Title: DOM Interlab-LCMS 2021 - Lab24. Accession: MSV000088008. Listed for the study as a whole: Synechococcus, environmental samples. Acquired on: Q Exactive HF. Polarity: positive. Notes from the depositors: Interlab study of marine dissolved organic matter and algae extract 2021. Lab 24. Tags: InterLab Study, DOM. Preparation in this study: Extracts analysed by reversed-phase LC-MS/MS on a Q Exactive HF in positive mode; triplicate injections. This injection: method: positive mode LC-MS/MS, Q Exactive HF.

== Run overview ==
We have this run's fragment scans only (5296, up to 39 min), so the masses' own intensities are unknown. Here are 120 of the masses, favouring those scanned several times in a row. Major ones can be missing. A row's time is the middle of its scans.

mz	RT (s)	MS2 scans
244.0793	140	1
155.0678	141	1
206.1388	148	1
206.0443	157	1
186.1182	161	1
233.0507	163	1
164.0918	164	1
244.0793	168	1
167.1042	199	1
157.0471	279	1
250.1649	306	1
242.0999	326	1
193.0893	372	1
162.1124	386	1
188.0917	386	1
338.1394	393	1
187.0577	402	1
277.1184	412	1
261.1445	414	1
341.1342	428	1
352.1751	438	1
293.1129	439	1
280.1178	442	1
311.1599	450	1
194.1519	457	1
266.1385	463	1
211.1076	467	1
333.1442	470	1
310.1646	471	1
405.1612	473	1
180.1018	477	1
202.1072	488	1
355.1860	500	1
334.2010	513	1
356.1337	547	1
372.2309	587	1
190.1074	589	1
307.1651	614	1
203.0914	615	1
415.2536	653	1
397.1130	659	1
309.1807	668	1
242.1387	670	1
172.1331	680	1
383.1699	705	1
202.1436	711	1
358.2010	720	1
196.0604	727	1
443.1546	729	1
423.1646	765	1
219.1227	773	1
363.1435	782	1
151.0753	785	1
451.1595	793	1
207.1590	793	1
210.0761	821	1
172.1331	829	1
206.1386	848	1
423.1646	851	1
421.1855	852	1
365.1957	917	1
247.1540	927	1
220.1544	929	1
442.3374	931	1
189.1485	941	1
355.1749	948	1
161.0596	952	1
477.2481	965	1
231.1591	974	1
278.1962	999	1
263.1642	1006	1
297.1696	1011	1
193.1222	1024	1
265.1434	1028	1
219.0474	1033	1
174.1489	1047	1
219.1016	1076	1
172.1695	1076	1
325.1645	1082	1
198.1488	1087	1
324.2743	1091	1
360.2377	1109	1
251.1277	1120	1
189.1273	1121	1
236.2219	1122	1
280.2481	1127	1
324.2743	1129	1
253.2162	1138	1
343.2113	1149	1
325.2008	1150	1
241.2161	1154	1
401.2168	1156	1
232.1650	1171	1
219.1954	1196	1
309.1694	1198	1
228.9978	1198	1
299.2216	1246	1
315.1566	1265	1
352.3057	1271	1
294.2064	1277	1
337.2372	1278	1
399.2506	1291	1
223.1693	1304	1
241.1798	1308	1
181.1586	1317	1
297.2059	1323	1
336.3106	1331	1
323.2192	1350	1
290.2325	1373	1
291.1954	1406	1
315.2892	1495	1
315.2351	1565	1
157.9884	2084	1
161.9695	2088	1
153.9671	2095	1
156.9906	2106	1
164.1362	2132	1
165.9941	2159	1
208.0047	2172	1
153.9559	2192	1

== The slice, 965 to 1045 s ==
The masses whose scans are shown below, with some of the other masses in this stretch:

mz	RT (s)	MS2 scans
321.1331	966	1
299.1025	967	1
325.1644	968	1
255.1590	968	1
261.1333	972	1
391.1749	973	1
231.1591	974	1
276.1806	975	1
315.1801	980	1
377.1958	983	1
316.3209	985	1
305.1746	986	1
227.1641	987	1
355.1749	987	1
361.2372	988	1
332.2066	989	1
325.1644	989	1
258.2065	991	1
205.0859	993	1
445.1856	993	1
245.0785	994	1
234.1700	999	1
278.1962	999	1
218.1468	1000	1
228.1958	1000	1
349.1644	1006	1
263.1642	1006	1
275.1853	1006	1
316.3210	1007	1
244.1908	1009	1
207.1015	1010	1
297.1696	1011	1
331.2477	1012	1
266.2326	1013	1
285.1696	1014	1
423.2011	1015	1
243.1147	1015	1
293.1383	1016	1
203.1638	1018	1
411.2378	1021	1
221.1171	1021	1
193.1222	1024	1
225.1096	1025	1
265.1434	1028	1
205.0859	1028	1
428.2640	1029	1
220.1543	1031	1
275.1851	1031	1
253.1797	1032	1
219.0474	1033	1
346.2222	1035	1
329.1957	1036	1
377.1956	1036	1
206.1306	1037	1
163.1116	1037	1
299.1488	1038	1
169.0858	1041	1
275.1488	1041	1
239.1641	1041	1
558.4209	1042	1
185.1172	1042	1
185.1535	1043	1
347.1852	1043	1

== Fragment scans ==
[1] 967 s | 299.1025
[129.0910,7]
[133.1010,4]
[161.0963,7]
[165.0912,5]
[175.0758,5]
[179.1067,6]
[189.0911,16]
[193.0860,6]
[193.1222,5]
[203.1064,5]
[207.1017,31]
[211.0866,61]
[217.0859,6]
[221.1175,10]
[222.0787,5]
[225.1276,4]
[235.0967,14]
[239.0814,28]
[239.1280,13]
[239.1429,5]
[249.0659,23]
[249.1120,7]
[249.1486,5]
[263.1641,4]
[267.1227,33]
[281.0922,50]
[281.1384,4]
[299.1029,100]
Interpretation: Neutral losses: H2O to 281.0922, C2H4O2 to 239.0814. Fragments: 281.0922 C16H13N2O3+, 239.0814 C14H11N2O2+, 211.0866 C13H11N2O+. Ion C16H15N2O4+, likely [M+H]+ of C16H14N2O4; structure open. (p = 0.82)

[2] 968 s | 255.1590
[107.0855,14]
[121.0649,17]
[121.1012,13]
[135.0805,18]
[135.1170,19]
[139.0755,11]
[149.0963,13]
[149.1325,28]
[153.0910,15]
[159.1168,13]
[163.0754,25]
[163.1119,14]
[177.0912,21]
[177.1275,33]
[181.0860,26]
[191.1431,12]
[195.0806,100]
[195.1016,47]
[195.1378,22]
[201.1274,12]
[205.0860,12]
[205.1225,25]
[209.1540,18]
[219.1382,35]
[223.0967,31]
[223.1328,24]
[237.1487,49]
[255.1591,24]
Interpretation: Neutral losses: H2O to 237.1487, CH4O to 223.1328, 2 H2O to 219.1382, C2H4O2 to 195.1378. Ion C14H23O4+, likely [M+H]+ of C14H22O4; structure open. (p = 0.84)

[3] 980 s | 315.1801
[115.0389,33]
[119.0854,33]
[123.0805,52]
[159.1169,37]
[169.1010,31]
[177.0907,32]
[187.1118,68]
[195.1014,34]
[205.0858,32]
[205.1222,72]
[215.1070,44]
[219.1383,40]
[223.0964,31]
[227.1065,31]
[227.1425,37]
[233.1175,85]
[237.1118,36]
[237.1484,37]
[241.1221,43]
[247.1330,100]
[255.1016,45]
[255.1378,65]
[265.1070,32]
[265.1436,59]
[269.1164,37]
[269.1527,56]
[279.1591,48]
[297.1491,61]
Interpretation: Neutral losses: 2 H2O to 279.1591. Tentative composition C16H27O6+. (p = 0.72)

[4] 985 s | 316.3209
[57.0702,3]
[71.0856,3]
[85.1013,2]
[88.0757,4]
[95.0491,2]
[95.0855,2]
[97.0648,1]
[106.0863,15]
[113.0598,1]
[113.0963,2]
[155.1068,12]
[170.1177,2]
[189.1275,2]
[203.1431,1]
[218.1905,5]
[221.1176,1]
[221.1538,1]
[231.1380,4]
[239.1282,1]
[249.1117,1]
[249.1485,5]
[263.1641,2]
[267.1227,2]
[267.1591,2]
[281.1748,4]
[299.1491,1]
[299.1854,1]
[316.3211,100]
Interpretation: Fragment formulas: 85.1013 C6H13+, 71.0856 C5H11+, 57.0702 C4H9+. Tentative composition C19H42NO2+.

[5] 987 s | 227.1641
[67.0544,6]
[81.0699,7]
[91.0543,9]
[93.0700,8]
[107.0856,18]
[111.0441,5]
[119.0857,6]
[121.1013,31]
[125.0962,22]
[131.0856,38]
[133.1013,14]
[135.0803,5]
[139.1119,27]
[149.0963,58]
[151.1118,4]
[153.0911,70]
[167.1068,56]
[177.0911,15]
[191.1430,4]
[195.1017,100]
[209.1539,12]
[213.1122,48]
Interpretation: Neutral losses: H2O to 209.1539. Fragment formulas: 167.1068 C10H15O2+, 153.0911 C9H13O2+, 149.0963 C10H13O+. The ion is C13H23O3+. May be an in-source fragment. (p = 1.00)

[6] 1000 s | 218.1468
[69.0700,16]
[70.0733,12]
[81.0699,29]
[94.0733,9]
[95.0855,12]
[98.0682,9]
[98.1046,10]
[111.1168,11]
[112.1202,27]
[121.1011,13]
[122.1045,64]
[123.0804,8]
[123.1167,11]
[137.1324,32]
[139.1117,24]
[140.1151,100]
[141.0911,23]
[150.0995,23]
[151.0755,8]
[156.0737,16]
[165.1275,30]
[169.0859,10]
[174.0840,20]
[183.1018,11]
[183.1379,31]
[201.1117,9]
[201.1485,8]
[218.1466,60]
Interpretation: The ion is C11H21O4+. The selected precursor is its M+1 isotope peak.

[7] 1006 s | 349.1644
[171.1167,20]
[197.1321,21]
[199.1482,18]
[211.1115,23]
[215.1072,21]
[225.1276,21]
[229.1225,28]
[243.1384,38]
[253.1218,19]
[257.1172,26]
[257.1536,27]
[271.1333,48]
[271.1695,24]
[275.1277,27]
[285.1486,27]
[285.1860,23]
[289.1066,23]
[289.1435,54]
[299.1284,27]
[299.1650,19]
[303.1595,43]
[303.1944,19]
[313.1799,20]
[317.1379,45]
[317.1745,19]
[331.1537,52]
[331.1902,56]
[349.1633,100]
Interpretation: Neutral losses: H2O to 331.1537, CH4O to 317.1379, CH2O2 to 303.1595, C2H4O2 to 289.1435. Fragment formulas: 331.1537 C19H23O5+, 289.1435 C17H21O4+. The ion is C19H25O6+. (p = 1.00)

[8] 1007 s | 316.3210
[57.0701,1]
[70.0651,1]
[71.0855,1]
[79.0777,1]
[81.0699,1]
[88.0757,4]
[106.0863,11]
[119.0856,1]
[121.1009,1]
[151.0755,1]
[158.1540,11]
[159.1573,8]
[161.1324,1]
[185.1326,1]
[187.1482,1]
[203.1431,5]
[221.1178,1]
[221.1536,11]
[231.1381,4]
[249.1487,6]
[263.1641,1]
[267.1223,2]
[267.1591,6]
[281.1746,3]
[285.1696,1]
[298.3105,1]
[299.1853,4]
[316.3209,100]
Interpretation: Tentative composition C19H42NO2+.

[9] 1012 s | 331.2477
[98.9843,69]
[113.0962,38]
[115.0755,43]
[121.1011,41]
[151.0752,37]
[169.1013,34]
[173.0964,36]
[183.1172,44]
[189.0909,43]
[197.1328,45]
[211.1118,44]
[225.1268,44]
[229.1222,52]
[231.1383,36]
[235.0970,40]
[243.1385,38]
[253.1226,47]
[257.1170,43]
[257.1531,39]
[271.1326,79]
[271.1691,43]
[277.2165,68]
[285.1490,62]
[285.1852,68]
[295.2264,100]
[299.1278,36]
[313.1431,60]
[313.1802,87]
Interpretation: Neutral losses: 2 H2O to 295.2264, 3 H2O to 277.2165. Ion C18H35O5+, likely [M+H]+ of C18H34O5; structure open. Much of the strong signal is not assigned to this ion.

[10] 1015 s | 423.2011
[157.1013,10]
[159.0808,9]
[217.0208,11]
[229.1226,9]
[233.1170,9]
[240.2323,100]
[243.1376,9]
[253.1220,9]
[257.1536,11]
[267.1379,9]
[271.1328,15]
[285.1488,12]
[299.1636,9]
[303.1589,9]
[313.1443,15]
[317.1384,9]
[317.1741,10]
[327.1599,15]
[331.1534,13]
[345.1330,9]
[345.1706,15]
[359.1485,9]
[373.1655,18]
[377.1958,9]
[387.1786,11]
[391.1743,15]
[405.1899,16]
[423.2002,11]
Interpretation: Neutral losses: H2O to 405.1899, CH4O to 391.1743. Assigned ions: 405.1899 C22H29O7+, 391.1743 C21H27O7+, 373.1655 C21H25O6+, 345.1706 C20H25O5+, 327.1599 C20H23O4+, 271.1328 C17H19O3+. Ion C22H31O8+, likely [M+H]+ of C22H30O8; structure open. (p = 0.92)

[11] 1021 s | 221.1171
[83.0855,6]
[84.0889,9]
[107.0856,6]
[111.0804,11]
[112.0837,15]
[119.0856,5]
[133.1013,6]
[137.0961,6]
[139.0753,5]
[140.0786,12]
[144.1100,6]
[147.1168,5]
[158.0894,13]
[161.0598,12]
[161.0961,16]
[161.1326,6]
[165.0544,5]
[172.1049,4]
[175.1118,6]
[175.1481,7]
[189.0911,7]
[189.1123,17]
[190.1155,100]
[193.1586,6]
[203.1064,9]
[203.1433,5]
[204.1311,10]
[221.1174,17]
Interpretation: Neutral losses: C2H4O2 to 161.0961. Ion C13H17O3+, likely [M+H]+ of C13H16O3; structure open. Much of the strong signal is not assigned to this ion.

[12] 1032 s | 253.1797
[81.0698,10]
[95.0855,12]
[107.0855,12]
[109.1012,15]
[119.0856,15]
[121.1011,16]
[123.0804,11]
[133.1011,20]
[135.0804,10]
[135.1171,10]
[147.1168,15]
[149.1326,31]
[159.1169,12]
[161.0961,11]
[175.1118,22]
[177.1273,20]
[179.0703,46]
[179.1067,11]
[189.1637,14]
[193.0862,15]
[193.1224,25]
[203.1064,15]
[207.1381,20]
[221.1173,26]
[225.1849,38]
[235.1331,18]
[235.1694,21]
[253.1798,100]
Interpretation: Neutral losses: H2O to 235.1694, CO to 225.1849, C2H6O to 207.1381, CH2O2 + H2O to 189.1637. The ion is C15H25O3+. (p = 1.00)

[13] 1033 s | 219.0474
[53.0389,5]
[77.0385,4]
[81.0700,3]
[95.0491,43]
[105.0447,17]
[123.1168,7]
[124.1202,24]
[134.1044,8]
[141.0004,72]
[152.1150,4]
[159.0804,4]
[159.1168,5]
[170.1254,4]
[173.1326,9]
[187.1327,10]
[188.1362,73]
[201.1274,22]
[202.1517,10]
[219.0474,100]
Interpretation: Neutral losses: C6H6 to 141.0004. The ion is C12H11O2S+.

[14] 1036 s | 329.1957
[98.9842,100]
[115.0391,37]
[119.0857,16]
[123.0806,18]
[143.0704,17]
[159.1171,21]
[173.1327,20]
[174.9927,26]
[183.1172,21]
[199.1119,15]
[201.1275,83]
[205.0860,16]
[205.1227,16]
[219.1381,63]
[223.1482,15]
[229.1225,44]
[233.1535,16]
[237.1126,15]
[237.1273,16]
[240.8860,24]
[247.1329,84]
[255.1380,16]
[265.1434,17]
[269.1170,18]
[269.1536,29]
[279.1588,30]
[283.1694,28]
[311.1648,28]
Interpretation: Tentative composition C17H29O6+. (p = 0.53)

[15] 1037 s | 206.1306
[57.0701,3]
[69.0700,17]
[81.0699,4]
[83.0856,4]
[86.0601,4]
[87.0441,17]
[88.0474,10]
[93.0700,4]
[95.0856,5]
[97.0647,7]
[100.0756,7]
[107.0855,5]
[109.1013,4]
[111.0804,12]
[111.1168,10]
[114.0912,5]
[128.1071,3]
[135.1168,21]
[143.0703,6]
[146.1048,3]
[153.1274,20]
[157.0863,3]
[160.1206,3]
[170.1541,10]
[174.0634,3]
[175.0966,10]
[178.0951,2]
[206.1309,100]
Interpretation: Neutral losses: HCl to 170.1541. By mass alone: 170.1541 C10H20NO+, 153.1274 C10H17O+, 135.1168 C10H15+, 111.0804 C7H11O+, 69.0700 C5H9+.

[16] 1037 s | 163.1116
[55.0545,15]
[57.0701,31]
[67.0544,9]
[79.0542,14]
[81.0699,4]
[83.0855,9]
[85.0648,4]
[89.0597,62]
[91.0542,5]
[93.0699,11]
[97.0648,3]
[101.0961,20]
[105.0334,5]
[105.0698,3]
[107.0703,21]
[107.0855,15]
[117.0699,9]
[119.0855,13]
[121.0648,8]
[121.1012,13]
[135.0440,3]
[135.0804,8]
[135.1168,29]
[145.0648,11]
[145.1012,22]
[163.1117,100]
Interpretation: Neutral losses: H2O to 145.1012, CO to 135.1168, C2H2O to 121.1012, C2H6O to 117.0699. Fragment formulas: 145.1012 C11H13+, 135.1168 C10H15+, 57.0701 C4H9+, 55.0545 C4H7+. The ion is C11H15O+. (p = 1.00)

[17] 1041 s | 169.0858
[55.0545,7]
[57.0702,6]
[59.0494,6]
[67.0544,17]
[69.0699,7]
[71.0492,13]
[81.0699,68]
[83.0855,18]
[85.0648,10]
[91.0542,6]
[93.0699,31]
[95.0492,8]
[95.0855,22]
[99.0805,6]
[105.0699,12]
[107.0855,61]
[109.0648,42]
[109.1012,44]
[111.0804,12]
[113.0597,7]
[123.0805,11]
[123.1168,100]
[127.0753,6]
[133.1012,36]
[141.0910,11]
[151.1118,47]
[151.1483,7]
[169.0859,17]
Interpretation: Neutral losses: C2H4O2 to 109.0648, CH2O2 + H2O to 105.0699, C2H2O3 to 95.0855, C3H2O3 to 83.0855. Peaks explained: 107.0855 C8H11+, 81.0699 C6H9+. Ion C9H13O3+, likely [M+H]+ of C9H12O3; structure open. (p = 0.92)

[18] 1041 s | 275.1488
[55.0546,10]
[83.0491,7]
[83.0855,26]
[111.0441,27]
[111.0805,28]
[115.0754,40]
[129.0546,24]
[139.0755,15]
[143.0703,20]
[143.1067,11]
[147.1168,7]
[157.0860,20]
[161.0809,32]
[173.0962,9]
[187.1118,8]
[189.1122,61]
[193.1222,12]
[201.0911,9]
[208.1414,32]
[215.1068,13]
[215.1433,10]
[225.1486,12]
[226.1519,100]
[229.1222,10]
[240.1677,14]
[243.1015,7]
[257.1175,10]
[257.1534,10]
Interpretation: Neutral losses: C5H8O4 to 143.1067. Ion C13H23O6+, likely [M+H]+ of C13H22O6; structure open. A better scan would help confirm this. (p = 0.76)

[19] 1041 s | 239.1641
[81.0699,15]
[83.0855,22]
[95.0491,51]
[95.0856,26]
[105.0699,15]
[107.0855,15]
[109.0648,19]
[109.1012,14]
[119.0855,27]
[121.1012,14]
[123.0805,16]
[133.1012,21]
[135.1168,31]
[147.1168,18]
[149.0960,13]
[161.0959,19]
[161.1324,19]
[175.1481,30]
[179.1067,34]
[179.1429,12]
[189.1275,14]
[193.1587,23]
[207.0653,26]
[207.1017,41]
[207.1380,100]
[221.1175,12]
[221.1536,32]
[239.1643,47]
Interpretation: Neutral losses: H2O to 221.1536, CH4O to 207.1380, CH2O2 to 193.1587, CH2O2 + H2O to 175.1481. Fragments: 207.1380 C13H19O2+, 179.1067 C11H15O2+, 95.0491 C6H7O+. Ion C14H23O3+, likely [M+H]+ of C14H22O3; structure open. (p = 0.85)

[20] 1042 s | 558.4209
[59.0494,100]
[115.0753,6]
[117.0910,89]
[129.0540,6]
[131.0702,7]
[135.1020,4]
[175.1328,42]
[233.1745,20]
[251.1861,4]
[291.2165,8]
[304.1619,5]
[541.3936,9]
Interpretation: [M+NH4]+ of C27H56O10, probably PPG (9), CC(O)COC(C)COC(C)COC(C)COC(C)COC(C)COC(C)COC(C)COC(C)CO. (p = 0.85). Likely class: Organooxygen compounds.
Possible structures for C27H56O10 [M+NH4]+ (probability):
- PPG (9), CC(O)COC(C)COC(C)COC(C)COC(C)COC(C)COC(C)COC(C)COC(C)CO 0.85
- something else 0.15

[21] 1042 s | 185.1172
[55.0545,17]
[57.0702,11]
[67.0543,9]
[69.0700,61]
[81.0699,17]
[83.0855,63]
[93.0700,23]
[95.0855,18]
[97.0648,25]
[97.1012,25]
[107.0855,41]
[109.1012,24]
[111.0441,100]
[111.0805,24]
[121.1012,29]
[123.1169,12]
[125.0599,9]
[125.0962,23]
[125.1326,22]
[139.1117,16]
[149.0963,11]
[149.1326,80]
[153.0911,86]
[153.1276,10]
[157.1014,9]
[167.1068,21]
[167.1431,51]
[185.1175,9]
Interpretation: Neutral losses: H2O to 167.1068, CH4O to 153.0911, C2H4O2 to 125.0962, CH2O2 + H2O to 121.1012. Ion C10H17O3+, likely [M+H]+ of C10H16O3; structure open. (p = 0.85)

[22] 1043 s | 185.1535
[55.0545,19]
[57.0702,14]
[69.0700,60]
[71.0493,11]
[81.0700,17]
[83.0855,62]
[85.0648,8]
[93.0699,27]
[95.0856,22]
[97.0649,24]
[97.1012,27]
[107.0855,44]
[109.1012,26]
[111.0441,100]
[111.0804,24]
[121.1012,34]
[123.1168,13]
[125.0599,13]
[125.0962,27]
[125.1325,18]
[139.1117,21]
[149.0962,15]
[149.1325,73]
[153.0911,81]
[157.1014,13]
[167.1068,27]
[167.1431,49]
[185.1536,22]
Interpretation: Neutral losses: H2O to 167.1431, 2 H2O to 149.1325, C2H6O to 139.1117, C2H4O2 to 125.1325. The ion is C11H21O2+. (p = 1.00)

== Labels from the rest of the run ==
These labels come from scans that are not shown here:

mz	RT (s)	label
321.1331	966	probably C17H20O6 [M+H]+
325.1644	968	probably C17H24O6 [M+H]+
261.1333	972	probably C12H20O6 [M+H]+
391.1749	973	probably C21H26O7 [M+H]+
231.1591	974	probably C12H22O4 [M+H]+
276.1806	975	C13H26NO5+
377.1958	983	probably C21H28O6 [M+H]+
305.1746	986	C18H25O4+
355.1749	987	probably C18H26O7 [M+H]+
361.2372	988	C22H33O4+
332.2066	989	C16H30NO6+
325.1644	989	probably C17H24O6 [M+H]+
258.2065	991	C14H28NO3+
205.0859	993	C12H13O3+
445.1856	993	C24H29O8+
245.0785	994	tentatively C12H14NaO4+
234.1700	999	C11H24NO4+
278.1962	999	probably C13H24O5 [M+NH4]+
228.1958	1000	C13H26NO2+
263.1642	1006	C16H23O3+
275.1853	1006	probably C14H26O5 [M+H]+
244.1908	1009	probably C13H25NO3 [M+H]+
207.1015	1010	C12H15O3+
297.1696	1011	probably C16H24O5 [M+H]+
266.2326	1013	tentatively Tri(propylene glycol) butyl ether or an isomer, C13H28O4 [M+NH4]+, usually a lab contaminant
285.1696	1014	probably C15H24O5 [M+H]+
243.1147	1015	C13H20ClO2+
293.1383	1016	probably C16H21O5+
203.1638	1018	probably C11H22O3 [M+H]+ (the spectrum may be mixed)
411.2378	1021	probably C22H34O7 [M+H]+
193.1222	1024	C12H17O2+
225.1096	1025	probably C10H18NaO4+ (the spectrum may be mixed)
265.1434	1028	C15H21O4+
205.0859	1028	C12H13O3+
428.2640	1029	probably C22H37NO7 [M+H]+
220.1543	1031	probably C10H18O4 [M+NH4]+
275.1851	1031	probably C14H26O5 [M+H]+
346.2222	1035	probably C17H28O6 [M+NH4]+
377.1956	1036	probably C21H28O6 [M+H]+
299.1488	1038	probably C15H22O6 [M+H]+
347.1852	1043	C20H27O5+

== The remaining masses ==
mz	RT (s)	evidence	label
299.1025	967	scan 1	probably C16H14N2O4 [M+H]+
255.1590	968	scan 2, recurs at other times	probably C14H22O4 [M+H]+ (perhaps background, or a peak's tail)
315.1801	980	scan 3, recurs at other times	tentatively C16H27O6+ (perhaps background, or a peak's tail)
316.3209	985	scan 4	tentatively C19H42NO2+
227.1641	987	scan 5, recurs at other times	C13H23O3+ (perhaps background, or a peak's tail)
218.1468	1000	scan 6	perhaps an isotope peak of C11H21O4+
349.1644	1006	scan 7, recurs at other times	C19H25O6+ (perhaps background, or a peak's tail)
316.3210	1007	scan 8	tentatively C19H42NO2+
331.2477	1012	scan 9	probably C18H34O5 [M+H]+ (the spectrum may be mixed)
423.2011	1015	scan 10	probably C22H30O8 [M+H]+
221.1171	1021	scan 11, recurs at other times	probably C13H16O3 [M+H]+ (the spectrum may be mixed) (perhaps background, or a peak's tail)
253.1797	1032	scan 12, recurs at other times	C15H25O3+ (perhaps background, or a peak's tail)
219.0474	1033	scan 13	probably C12H11O2S+
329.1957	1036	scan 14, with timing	probably [M+H]+ of the molecule that gives 346.2222 (C17H28O6)
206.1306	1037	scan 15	not assigned
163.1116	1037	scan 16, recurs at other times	C11H15O+ (perhaps background, or a peak's tail)
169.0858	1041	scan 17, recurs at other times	probably C9H12O3 [M+H]+ (perhaps background, or a peak's tail)
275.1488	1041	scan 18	probably C13H22O6 [M+H]+
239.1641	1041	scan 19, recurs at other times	probably C14H22O3 [M+H]+ (perhaps background, or a peak's tail)
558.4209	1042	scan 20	likely PPG (9), C27H56O10 [M+NH4]+, usually a lab contaminant
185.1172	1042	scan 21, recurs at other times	probably C10H16O3 [M+H]+ (perhaps background, or a peak's tail)
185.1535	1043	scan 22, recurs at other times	C11H21O2+ (perhaps background, or a peak's tail)

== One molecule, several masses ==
- At 1035 s, 2 masses probably come from one molecule, C17H28O6: 346.2222 [M+NH4]+ and 329.1957 [M+H]+.